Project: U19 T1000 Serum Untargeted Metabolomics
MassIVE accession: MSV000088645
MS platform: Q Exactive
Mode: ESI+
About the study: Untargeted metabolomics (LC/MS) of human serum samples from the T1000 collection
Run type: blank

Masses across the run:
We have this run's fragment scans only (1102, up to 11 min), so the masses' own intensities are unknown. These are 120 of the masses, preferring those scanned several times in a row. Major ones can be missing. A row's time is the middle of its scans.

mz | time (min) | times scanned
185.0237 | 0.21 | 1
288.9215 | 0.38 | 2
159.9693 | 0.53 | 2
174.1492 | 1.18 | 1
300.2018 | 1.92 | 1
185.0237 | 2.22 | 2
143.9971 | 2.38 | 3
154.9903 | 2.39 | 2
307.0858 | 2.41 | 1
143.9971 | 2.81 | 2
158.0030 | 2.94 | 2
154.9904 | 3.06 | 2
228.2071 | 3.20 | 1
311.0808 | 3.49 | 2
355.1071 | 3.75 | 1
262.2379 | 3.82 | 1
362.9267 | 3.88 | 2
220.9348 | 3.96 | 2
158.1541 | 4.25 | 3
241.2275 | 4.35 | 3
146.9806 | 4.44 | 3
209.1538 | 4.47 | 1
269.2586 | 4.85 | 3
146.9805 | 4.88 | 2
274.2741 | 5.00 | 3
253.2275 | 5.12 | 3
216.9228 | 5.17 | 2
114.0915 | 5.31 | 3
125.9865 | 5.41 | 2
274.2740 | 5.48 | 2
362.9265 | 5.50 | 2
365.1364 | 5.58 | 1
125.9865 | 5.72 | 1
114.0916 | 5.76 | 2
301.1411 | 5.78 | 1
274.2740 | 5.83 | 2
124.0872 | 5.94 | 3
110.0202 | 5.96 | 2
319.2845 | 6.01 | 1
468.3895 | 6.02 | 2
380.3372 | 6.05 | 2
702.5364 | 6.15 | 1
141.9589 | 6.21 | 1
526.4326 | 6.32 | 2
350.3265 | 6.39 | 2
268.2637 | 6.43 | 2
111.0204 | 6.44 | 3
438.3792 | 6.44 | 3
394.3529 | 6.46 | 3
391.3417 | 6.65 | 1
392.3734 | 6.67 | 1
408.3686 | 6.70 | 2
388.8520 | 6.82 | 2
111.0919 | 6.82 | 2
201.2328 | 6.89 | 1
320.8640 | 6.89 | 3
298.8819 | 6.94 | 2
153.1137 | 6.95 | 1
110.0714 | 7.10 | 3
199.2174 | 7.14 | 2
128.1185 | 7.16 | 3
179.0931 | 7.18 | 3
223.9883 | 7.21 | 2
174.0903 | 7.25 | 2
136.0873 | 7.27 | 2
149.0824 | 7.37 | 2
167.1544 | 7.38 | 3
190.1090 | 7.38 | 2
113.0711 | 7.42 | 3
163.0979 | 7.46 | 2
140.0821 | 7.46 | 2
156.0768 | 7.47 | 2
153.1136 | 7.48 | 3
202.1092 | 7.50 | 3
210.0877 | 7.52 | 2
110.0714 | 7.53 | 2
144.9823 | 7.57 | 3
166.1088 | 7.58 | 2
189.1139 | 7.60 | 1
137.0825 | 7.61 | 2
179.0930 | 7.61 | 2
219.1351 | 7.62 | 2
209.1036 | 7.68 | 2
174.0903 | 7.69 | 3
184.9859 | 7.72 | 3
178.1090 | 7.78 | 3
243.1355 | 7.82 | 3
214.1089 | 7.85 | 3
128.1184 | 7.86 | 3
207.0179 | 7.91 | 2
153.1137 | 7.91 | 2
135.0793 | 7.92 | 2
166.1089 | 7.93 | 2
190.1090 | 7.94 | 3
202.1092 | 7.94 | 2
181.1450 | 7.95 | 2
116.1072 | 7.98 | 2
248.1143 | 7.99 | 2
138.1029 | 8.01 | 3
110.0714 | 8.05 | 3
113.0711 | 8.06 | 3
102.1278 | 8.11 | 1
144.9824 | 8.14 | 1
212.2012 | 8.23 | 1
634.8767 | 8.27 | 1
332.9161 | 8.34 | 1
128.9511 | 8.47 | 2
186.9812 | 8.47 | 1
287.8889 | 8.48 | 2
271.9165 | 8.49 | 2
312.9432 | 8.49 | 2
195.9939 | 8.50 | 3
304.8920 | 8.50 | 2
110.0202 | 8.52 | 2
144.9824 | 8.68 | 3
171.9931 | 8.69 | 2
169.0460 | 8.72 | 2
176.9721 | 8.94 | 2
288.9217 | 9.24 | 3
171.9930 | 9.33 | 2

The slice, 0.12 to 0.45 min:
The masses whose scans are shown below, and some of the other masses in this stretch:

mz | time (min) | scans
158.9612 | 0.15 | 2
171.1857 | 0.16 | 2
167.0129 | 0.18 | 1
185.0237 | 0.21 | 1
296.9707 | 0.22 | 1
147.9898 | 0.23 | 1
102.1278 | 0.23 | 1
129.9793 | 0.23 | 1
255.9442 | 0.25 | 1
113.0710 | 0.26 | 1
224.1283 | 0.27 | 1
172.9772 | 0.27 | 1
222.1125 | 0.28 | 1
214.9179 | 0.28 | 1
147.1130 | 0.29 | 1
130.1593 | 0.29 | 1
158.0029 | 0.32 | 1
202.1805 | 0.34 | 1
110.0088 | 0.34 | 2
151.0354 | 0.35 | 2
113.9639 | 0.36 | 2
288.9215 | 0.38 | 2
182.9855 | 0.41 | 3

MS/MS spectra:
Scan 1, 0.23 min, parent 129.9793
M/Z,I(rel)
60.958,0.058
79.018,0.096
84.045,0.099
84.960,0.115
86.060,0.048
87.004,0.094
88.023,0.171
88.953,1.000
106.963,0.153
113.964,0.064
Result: Likely nickel adduct ion: NiC3H6NO+. A better scan would help confirm this. Estimated probability 0.89.

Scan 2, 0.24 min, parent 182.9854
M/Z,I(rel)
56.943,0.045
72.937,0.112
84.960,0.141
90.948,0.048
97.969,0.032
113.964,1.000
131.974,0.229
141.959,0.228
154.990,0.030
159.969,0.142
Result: Reads as inorganic or metal-containing ion. Estimated probability 0.80.

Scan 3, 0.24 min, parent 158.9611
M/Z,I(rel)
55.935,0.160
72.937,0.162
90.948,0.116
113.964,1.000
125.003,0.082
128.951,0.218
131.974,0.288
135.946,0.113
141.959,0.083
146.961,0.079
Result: Reads as inorganic or metal-containing ion. Estimated probability 0.80.

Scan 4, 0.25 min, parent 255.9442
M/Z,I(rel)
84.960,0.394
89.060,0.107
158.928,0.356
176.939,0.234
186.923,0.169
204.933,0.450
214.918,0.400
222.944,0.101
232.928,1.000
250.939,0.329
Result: Reads as inorganic or metal-containing ion. Estimated probability 0.80.

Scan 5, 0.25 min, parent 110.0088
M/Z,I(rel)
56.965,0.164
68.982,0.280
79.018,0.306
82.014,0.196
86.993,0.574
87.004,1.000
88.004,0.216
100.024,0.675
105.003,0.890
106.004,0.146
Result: Likely magnesium adduct ion: MgC3H4NO2+. Estimated probability 0.94.

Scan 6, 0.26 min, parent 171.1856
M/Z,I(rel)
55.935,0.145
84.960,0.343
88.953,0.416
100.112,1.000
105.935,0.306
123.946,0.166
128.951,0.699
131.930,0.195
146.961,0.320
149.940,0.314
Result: C10H23N2+; most likely C10H22N2 as [M+H]+. No structure assigned. Much of the strong signal is not assigned to this ion.

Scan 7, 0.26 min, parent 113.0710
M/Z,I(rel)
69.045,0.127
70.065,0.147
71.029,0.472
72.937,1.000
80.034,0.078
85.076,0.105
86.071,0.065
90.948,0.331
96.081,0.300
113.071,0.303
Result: Ion formula probably C5H9N2O+. May be an in-source fragment. Much of the strong signal is not assigned to this ion.

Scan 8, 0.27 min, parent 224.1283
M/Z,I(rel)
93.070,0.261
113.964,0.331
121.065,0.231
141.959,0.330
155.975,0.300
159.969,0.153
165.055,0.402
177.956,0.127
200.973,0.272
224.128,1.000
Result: The ion is C12H18NO3+. A better scan would help confirm this.

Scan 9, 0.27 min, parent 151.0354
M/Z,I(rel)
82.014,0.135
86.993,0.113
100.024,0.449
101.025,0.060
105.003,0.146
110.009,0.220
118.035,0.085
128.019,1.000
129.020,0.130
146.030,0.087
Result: Likely magnesium adduct ion: MgC5H7N2O2+. Estimated probability 0.79.

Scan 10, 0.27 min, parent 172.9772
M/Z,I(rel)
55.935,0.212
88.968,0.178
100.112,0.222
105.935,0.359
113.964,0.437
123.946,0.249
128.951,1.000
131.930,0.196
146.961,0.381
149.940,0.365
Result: Reads as inorganic or metal-containing ion. Estimated probability 0.80.

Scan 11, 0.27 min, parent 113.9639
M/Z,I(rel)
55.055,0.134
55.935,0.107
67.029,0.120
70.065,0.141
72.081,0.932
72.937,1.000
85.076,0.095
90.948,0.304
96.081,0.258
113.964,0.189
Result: Likely iron adduct ion: FeC2H4NO+. A better scan would help confirm this. Estimated probability 0.94.

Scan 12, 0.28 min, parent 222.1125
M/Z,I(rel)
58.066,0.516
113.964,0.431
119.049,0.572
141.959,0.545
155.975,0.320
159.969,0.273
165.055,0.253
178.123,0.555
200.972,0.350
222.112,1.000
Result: The ion is C12H16NO3+.

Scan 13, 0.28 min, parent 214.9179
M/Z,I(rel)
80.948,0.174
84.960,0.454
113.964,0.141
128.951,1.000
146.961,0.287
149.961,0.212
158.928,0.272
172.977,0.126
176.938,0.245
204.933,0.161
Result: Reads as inorganic or metal-containing ion. Estimated probability 0.80.

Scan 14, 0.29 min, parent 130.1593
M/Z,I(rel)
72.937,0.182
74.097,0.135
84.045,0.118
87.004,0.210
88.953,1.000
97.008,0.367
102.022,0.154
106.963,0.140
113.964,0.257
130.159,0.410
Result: Ion formula probably C8H20N+. Much of the strong signal is not assigned to this ion.

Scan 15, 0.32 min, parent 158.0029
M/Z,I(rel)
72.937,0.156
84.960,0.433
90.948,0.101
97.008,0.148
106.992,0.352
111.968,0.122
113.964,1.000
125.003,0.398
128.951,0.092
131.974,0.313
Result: Reads as inorganic or metal-containing ion. Estimated probability 0.80.

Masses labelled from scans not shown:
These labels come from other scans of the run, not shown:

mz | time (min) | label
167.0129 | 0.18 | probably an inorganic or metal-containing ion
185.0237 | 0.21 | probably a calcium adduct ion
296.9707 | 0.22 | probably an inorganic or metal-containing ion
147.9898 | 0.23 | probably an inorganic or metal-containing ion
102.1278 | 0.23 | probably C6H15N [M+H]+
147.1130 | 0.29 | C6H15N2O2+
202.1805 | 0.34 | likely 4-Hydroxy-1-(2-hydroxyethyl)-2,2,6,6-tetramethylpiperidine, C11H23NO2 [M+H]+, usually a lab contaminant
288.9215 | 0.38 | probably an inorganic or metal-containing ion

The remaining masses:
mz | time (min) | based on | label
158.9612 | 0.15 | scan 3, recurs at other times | probably an inorganic or metal-containing ion (perhaps background, or a peak's tail)
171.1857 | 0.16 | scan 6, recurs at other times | probably C10H22N2 [M+H]+ (the spectrum may be mixed) (perhaps background, or a peak's tail)
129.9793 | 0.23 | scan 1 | probably a nickel adduct ion
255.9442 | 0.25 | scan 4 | probably an inorganic or metal-containing ion
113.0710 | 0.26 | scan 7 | tentatively C5H9N2O+ (the spectrum may be mixed)
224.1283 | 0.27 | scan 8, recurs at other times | probably C12H18NO3+ (perhaps background, or a peak's tail)
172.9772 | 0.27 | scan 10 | probably an inorganic or metal-containing ion
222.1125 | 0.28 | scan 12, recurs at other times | probably C12H16NO3+ (perhaps background, or a peak's tail)
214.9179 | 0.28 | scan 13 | probably an inorganic or metal-containing ion
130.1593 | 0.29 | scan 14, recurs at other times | tentatively C8H20N+ (the spectrum may be mixed) (perhaps background, or a peak's tail)
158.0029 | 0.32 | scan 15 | probably an inorganic or metal-containing ion
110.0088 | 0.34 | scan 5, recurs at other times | probably a magnesium adduct ion (perhaps background, or a peak's tail)
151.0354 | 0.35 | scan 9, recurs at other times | probably a magnesium adduct ion (perhaps background, or a peak's tail)
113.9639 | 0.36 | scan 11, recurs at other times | probably an iron adduct ion (perhaps background, or a peak's tail)
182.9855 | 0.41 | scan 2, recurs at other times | probably an inorganic or metal-containing ion (perhaps background, or a peak's tail)